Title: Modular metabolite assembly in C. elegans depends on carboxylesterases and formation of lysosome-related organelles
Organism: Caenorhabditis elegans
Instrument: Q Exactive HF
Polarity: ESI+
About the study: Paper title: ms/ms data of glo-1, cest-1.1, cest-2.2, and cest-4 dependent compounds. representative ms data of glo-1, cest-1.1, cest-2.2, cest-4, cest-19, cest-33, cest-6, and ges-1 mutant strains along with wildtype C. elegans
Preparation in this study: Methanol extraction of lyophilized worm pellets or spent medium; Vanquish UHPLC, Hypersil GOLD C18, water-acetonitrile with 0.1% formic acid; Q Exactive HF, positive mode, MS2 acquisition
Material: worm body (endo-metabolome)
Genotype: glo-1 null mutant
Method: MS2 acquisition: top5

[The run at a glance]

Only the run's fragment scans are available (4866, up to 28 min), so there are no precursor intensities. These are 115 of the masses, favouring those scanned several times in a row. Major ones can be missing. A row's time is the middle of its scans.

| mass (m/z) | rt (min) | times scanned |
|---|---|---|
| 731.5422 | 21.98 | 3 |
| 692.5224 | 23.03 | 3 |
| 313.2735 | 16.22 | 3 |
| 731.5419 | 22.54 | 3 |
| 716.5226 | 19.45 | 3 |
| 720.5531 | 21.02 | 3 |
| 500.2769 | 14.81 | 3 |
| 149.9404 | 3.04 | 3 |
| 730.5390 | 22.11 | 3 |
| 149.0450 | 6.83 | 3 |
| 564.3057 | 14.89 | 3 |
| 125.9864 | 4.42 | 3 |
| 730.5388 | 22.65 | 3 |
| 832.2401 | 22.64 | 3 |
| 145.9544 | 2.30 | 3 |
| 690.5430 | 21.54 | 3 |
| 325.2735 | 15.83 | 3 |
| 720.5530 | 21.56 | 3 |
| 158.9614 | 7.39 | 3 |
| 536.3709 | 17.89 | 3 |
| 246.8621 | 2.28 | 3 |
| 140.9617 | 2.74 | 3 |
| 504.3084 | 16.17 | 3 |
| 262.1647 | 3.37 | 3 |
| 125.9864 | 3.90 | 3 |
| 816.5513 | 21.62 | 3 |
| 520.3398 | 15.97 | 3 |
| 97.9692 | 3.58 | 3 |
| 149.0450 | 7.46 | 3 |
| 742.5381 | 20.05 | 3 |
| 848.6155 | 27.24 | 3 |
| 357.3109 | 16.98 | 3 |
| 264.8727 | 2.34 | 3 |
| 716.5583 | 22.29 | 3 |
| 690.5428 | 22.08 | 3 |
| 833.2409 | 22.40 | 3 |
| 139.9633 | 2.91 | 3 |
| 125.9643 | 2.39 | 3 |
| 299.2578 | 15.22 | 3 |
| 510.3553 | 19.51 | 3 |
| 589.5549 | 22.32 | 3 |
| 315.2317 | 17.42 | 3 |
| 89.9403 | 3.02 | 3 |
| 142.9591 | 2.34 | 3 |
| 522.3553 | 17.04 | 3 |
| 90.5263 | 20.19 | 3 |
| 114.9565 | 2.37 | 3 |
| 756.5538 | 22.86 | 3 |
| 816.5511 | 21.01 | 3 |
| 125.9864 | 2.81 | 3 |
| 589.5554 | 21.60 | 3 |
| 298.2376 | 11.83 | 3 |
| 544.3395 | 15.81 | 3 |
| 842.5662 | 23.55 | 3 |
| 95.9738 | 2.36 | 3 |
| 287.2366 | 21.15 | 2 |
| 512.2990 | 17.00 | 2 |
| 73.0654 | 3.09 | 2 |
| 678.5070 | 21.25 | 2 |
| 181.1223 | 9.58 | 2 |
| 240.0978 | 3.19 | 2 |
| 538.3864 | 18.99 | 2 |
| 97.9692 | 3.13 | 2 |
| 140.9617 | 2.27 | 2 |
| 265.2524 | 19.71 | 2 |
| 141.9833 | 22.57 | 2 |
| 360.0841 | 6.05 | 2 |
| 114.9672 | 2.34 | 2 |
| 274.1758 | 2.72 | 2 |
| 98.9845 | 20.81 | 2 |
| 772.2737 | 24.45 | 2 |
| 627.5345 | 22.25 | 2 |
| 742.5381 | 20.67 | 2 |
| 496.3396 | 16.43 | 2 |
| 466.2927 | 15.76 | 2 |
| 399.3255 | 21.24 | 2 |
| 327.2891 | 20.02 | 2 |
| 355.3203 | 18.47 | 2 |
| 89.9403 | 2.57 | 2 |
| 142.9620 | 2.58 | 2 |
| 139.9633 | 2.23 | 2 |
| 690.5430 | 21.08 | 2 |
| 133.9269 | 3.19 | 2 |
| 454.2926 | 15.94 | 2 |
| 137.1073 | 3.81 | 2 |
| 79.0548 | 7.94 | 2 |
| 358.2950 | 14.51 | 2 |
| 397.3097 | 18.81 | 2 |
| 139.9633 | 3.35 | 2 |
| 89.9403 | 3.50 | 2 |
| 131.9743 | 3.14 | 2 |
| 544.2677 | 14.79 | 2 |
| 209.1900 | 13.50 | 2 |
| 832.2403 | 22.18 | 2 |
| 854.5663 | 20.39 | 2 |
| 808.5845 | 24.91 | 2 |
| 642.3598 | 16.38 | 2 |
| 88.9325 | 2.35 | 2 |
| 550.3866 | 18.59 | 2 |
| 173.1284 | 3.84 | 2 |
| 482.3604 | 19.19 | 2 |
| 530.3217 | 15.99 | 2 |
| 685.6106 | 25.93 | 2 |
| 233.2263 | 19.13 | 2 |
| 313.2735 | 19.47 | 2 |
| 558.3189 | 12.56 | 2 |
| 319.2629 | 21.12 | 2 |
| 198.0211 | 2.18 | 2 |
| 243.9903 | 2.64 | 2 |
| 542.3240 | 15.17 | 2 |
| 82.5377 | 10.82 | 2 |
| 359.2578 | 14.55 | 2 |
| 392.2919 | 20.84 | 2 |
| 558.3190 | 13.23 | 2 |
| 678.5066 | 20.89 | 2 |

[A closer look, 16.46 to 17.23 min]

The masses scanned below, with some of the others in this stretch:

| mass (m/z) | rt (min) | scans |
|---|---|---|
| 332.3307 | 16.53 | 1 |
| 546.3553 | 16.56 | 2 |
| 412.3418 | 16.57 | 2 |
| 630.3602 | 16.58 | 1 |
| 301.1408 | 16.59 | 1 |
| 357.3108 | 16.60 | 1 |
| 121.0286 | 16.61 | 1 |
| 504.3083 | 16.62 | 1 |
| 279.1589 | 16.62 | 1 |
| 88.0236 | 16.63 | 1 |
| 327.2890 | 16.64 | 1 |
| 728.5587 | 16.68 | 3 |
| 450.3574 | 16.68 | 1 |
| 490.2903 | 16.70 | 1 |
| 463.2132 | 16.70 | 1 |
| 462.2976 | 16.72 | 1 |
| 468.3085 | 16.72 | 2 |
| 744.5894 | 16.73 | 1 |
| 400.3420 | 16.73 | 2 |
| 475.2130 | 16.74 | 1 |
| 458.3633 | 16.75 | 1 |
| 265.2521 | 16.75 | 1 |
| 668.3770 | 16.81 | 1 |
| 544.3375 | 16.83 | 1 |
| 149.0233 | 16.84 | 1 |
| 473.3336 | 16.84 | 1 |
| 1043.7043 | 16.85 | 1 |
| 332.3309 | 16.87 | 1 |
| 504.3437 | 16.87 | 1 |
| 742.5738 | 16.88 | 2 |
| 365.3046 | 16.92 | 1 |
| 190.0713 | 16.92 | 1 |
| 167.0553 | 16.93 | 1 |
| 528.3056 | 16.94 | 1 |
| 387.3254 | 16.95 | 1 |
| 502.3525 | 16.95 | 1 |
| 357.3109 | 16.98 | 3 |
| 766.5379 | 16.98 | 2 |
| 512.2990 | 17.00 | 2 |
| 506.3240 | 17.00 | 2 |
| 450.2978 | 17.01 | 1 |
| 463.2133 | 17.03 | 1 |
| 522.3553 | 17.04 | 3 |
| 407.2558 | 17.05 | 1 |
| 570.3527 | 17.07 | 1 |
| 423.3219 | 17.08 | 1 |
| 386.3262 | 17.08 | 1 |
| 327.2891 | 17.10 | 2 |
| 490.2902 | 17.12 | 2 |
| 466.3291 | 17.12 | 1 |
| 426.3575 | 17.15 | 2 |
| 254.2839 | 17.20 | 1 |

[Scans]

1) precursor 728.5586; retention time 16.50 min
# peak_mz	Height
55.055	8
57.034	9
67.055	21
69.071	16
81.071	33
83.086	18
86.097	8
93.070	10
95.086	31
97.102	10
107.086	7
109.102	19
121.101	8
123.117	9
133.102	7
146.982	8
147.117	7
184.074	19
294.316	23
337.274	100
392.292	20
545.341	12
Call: The ion is C41H79NO7P+.
Peak formulas, by exact mass:
  55.055 C4H7+
  57.034 C3H5O+
  67.055 C5H7+
  69.071 C5H9+
  81.071 C6H9+
  83.086 C6H11+
  86.097 C5H12N+
  93.070 C7H9+
  95.086 C7H11+
  97.102 C7H13+
  107.086 C8H11+
  109.102 C8H13+
  121.101 C9H13+
  123.117 C9H15+
  133.102 C10H13+
  147.117 C11H15+
  184.074 C5H15NO4P+
  392.292 C24H40O4+•

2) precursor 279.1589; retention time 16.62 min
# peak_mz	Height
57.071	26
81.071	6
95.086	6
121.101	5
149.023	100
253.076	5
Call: [M+H]+ of C16H22O4; a weak lead is Dibutyl phthalate, CCCCOC(=O)c1ccccc1C(=O)OCCCC or something close to it.
Peak formulas, by exact mass:
  57.071 C4H9+
  81.071 C6H9+
  95.086 C7H11+
  121.101 C9H13+
  149.023 C8H5O3+

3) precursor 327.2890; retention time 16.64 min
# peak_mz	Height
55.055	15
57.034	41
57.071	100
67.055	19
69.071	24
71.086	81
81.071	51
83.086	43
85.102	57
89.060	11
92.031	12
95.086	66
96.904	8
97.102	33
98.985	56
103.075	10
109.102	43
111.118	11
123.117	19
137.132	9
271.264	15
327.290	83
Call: [M+H-H2O]+ of MG 17:0, C20H40O4.
Peak formulas, by exact mass:
  55.055 C4H7+
  57.034 C3H5O+
  57.071 C4H9+
  67.055 C5H7+
  69.071 C5H9+
  71.086 C5H11+
  81.071 C6H9+
  83.086 C6H11+
  85.102 C6H13+
  95.086 C7H11+
  97.102 C7H13+
  103.075 C5H11O2+
  109.102 C8H13+
  111.118 C8H15+
  123.117 C9H15+
  271.264 C17H35O2+
  327.290 C20H39O3+ (precursor)

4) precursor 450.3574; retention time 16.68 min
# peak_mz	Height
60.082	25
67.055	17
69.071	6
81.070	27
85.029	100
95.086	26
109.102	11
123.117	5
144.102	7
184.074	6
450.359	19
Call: The ion is C27H48NO4+.
Peak formulas, by exact mass:
  60.082 C3H10N+
  67.055 C5H7+
  69.071 C5H9+
  81.070 C6H9+
  85.029 C4H5O2+
  95.086 C7H11+
  109.102 C8H13+
  123.117 C9H15+
  144.102 C7H14NO2+
  450.359 C27H48NO4+ (precursor)

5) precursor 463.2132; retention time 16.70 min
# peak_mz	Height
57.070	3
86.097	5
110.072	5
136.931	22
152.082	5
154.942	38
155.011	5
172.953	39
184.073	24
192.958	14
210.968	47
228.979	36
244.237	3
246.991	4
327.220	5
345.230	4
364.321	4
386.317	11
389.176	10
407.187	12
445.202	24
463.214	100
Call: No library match. Formula: undetermined. By mass alone: 110.072 C5H8N3+, 86.097 C5H12N+, 57.070 C4H9+.

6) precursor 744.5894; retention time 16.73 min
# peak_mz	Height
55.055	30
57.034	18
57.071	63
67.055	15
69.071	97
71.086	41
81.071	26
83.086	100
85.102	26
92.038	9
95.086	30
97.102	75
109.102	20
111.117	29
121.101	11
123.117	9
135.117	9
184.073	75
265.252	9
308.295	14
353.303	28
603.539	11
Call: Lipid: PC O-34:2 (C42H82NO7P, [M+H]+).
Peak formulas, by exact mass:
  55.055 C4H7+
  57.034 C3H5O+
  57.071 C4H9+
  67.055 C5H7+
  69.071 C5H9+
  71.086 C5H11+
  81.071 C6H9+
  83.086 C6H11+
  85.102 C6H13+
  95.086 C7H11+
  97.102 C7H13+
  109.102 C8H13+
  111.117 C8H15+
  121.101 C9H13+
  123.117 C9H15+
  135.117 C10H15+
  184.073 C5H15NO4P+
  308.295 C20H38NO+
  603.539 C39H71O4+

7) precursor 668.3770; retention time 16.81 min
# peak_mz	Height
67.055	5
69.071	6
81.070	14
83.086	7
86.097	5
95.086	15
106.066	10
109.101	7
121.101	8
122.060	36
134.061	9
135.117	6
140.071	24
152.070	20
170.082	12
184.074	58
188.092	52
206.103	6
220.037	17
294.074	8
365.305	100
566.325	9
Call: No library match. Formula: undetermined. By mass alone: 170.082 C8H12NO3+, 140.071 C7H10NO2+, 135.117 C10H15+, 122.060 C7H8NO+, 121.101 C9H13+, 109.101 C8H13+, 106.066 C7H8N+, 95.086 C7H11+, 86.097 C5H12N+, 83.086 C6H11+, 81.070 C6H9+, 69.071 C5H9+, 67.055 C5H7+.

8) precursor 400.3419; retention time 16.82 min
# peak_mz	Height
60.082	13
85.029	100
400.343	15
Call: The ion is C23H46NO4+.
Peak formulas, by exact mass:
  60.082 C3H10N+
  85.029 C4H5O2+
  400.343 C23H46NO4+ (precursor)

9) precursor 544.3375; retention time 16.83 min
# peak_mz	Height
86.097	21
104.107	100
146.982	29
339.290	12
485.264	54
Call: C26H52NO7P, seen as [M+Na]+: LPC 18:1.
Peak formulas, by exact mass:
  86.097 C5H12N+
  104.107 C5H14NO+
  146.982 C2H5NaO4P+
  339.290 C21H39O3+
  485.264 C23H43NaO7P+

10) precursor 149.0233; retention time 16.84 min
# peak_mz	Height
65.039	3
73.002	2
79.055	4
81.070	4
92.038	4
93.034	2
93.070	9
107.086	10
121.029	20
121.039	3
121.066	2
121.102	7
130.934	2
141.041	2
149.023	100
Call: The ion is C8H5O3+.

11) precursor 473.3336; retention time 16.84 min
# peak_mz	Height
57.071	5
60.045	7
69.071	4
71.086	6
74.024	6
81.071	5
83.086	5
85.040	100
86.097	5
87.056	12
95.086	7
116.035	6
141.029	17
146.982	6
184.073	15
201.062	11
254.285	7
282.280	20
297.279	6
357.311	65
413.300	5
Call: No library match. Formula: undetermined. By mass alone: 116.035 C4H6NO3+, 95.086 C7H11+, 87.056 C3H7N2O+, 85.040 C3H5N2O+, 81.071 C6H9+, 74.024 C2H4NO2+, 71.086 C5H11+, 57.071 C4H9+.

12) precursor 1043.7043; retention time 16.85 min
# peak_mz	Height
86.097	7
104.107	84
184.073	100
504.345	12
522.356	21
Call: Comes out with scan 9, and together they fit one molecule, C26H52NO7P, as [M+Na]+ there and [2M+H]+ here. That would make the ion C52H105N2O14P2+.
Peak formulas, by exact mass:
  86.097 C5H12N+
  104.107 C5H14NO+
  184.073 C5H15NO4P+
  504.345 C30H48O6+•

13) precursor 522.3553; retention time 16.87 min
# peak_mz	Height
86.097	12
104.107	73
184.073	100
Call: LPC 18:1, C26H52NO7P, [M+H]+; lysophosphatidylcholine by its class-specific fragments.
Peak formulas, by exact mass:
  86.097 C5H12N+
  104.107 C5H14NO+
  184.073 C5H15NO4P+

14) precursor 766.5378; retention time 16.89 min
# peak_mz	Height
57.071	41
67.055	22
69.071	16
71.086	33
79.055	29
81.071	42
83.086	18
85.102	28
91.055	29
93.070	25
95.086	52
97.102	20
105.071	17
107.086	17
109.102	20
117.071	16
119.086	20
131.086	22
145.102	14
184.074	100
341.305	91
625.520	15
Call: The ion is C43H77NO8P+. Likely class: Glycerophospholipids.
Peak formulas, by exact mass:
  57.071 C4H9+
  67.055 C5H7+
  69.071 C5H9+
  71.086 C5H11+
  79.055 C6H7+
  81.071 C6H9+
  83.086 C6H11+
  85.102 C6H13+
  91.055 C7H7+
  93.070 C7H9+
  95.086 C7H11+
  97.102 C7H13+
  105.071 C8H9+
  107.086 C8H11+
  109.102 C8H13+
  117.071 C9H9+
  119.086 C9H11+
  131.086 C10H11+
  145.102 C11H13+
  184.074 C5H15NO4P+

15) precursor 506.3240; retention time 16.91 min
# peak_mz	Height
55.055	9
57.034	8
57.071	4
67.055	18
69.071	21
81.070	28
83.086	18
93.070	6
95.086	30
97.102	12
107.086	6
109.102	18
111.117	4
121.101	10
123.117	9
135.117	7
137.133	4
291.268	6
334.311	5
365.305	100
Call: Level 3: LPE 20:2 | C25H48NO7P | [M+H]+. Double-bond position and branching are not determined.
Peak formulas, by exact mass:
  55.055 C4H7+
  57.034 C3H5O+
  57.071 C4H9+
  67.055 C5H7+
  69.071 C5H9+
  81.070 C6H9+
  83.086 C6H11+
  93.070 C7H9+
  95.086 C7H11+
  97.102 C7H13+
  107.086 C8H11+
  109.102 C8H13+
  111.117 C8H15+
  121.101 C9H13+
  123.117 C9H15+
  135.117 C10H15+
  137.133 C10H17+

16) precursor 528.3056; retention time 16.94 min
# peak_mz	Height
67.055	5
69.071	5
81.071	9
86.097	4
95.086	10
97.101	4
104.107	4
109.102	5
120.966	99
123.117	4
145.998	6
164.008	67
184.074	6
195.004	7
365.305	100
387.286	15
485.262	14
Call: Appears at about the same time as scan 15, and the two masses fit one molecule, C25H48NO7P, as [M+H]+ there and [M+Na]+ here. So this ion is probably C25H48NNaO7P+.
Peak formulas, by exact mass:
  67.055 C5H7+
  69.071 C5H9+
  81.071 C6H9+
  86.097 C5H12N+
  95.086 C7H11+
  97.101 C7H13+
  104.107 C5H14NO+
  109.102 C8H13+
  123.117 C9H15+
  145.998 C2H6NNaO3P+
  164.008 C2H8NNaO4P+
  195.004 C3H9NaO6P+
  365.305 C21H42NaO3+

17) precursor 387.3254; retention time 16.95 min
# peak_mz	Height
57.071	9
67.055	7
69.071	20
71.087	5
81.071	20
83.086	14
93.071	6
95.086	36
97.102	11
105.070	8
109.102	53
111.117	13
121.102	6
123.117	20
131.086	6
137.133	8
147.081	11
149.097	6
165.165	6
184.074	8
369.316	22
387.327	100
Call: The ion is C26H43O2+.
Peak formulas, by exact mass:
  57.071 C4H9+
  67.055 C5H7+
  69.071 C5H9+
  71.087 C5H11+
  81.071 C6H9+
  83.086 C6H11+
  93.071 C7H9+
  95.086 C7H11+
  97.102 C7H13+
  105.070 C8H9+
  109.102 C8H13+
  111.117 C8H15+
  121.102 C9H13+
  123.117 C9H15+
  131.086 C10H11+
  137.133 C10H17+
  147.081 C10H11O+
  149.097 C10H13O+
  165.165 C12H21+
  369.316 C26H41O+
  387.327 C26H43O2+ (precursor)

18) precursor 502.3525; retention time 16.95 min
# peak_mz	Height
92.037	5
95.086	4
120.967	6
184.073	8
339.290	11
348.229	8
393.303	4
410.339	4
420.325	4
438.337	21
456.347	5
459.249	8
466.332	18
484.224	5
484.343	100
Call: The ion is C30H48NO5+.
Peak formulas, by exact mass:
  95.086 C7H11+
  339.290 C21H39O3+
  438.337 C29H44NO2+
  466.332 C30H44NO3+
  484.343 C30H46NO4+

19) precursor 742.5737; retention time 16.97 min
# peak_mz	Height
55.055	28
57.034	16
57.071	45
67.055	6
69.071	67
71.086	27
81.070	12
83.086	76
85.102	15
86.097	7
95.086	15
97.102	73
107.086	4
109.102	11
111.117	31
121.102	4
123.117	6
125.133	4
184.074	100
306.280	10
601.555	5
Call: [M+H]+ of PC O-34:3, C42H80NO7P (rule-based lipid annotation). Only the total of carbons and double bonds is known.
Peak formulas, by exact mass:
  55.055 C4H7+
  57.034 C3H5O+
  57.071 C4H9+
  67.055 C5H7+
  69.071 C5H9+
  71.086 C5H11+
  81.070 C6H9+
  83.086 C6H11+
  85.102 C6H13+
  86.097 C5H12N+
  95.086 C7H11+
  97.102 C7H13+
  107.086 C8H11+
  109.102 C8H13+
  111.117 C8H15+
  121.102 C9H13+
  123.117 C9H15+
  125.133 C9H17+
  184.074 C5H15NO4P+
  306.280 C20H36NO+

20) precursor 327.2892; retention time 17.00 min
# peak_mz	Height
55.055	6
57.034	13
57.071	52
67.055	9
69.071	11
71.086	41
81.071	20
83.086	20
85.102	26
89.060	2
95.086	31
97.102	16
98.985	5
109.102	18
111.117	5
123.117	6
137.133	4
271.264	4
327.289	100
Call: The ion is C20H39O3+.
Peak formulas, by exact mass:
  55.055 C4H7+
  57.034 C3H5O+
  57.071 C4H9+
  67.055 C5H7+
  69.071 C5H9+
  71.086 C5H11+
  81.071 C6H9+
  83.086 C6H11+
  85.102 C6H13+
  95.086 C7H11+
  97.102 C7H13+
  109.102 C8H13+
  111.117 C8H15+
  123.117 C9H15+
  137.133 C10H17+
  271.264 C17H35O2+
  327.289 C20H39O3+ (precursor)

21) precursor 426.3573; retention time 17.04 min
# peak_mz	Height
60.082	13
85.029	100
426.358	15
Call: The ion is C25H48NO4+.
Peak formulas, by exact mass:
  60.082 C3H10N+
  85.029 C4H5O2+
  426.358 C25H48NO4+ (precursor)

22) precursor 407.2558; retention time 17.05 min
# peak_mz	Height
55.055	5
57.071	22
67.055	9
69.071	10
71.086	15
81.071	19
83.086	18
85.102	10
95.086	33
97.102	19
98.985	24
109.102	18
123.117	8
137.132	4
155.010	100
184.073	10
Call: The ion is C20H40O6P+.
Peak formulas, by exact mass:
  55.055 C4H7+
  57.071 C4H9+
  67.055 C5H7+
  69.071 C5H9+
  71.086 C5H11+
  81.071 C6H9+
  83.086 C6H11+
  85.102 C6H13+
  95.086 C7H11+
  97.102 C7H13+
  98.985 H4O4P+
  109.102 C8H13+
  123.117 C9H15+
  137.132 C10H17+
  155.010 C3H8O5P+

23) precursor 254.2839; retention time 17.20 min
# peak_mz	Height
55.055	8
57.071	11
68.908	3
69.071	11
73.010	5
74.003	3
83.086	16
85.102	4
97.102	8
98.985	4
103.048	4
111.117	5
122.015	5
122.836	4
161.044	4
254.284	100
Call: The ion is C17H36N+.
Peak formulas, by exact mass:
  55.055 C4H7+
  57.071 C4H9+
  69.071 C5H9+
  83.086 C6H11+
  85.102 C6H13+
  97.102 C7H13+
  111.117 C8H15+
  254.284 C17H36N+ (precursor)

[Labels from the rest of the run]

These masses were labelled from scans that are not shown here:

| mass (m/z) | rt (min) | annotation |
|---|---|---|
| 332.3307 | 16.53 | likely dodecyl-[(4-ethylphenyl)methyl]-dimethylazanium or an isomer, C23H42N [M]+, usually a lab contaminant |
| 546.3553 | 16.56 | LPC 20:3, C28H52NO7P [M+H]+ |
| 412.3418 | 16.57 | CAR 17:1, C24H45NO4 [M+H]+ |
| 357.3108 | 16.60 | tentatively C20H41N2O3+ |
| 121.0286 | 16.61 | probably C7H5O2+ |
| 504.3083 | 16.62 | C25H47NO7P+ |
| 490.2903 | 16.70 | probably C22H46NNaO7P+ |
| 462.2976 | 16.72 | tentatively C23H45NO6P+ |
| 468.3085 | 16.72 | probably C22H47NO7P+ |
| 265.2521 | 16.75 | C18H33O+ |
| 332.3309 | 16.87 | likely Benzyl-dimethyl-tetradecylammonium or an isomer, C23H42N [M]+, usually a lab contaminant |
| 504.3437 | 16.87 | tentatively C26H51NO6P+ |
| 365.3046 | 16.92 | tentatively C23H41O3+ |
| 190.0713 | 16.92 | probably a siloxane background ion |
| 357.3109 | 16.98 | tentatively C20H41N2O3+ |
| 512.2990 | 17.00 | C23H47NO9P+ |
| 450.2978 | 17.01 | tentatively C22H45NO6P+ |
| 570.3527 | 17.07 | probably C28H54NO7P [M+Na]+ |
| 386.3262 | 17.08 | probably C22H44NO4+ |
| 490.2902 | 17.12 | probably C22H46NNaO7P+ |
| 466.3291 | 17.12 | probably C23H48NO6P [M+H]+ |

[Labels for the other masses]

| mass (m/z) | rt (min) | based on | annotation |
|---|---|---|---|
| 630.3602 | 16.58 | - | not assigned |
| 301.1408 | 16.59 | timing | probably [M+Na]+ of the molecule that gives 279.1589 (tentatively Dibutyl phthalate or an isomer), usually a lab contaminant |
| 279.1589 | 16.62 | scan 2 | tentatively Dibutyl phthalate or an isomer, C16H22O4 [M+H]+, usually a lab contaminant |
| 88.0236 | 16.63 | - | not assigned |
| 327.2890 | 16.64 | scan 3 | MG 17:0, C20H40O4 [M+H-H2O]+ |
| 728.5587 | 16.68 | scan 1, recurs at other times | C41H79NO7P+ (perhaps background, or a peak's tail) |
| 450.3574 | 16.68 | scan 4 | C27H48NO4+ |
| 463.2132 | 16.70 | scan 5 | not assigned |
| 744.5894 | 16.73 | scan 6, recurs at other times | PC O-34:2, C42H82NO7P [M+H]+ (perhaps background, or a peak's tail) |
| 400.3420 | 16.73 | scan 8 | C23H46NO4+ |
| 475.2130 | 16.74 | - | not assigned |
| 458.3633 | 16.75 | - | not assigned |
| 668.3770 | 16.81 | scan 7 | not assigned |
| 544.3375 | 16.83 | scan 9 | putatively LPC 18:1, C26H52NO7P [M+Na]+ |
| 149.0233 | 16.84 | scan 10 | probably C8H5O3+ |
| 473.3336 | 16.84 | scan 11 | not assigned |
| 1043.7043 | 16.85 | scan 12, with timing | probably [2M+H]+ of the molecule that gives 544.3375 (putatively LPC 18:1) |
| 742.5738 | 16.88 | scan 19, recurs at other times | PC O-34:3, C42H80NO7P [M+H]+ (perhaps background, or a peak's tail) |
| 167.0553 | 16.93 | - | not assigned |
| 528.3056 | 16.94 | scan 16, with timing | probably [M+Na]+ of the molecule that gives 506.3240 (LPE 20:2) |
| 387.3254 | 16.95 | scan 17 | C26H43O2+ |
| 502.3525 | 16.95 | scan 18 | C30H48NO5+ |
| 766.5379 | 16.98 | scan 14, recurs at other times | C43H77NO8P+ (perhaps background, or a peak's tail) |
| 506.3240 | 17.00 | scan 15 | LPE 20:2, C25H48NO7P [M+H]+ |
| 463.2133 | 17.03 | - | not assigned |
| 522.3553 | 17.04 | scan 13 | LPC 18:1, C26H52NO7P [M+H]+ |
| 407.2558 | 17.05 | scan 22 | C20H40O6P+ |
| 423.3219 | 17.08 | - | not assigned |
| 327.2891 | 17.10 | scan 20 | C20H39O3+ |
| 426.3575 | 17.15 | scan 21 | C25H48NO4+ |
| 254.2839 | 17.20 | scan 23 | C17H36N+ |

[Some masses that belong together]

- At 16.62 min, 2 masses probably come from one molecule, tentatively Dibutyl phthalate or an isomer (C16H22O4), usually a lab contaminant: 279.1589 [M+H]+ and 301.1408 [M+Na]+.
- At 16.83 min, 2 masses probably come from one molecule, putatively LPC 18:1 (C26H52NO7P): 544.3375 [M+Na]+ and 1043.7043 [2M+H]+.
- At 17.00 min, 2 masses probably come from one molecule, LPE 20:2 (C25H48NO7P): 506.3240 [M+H]+ and 528.3056 [M+Na]+.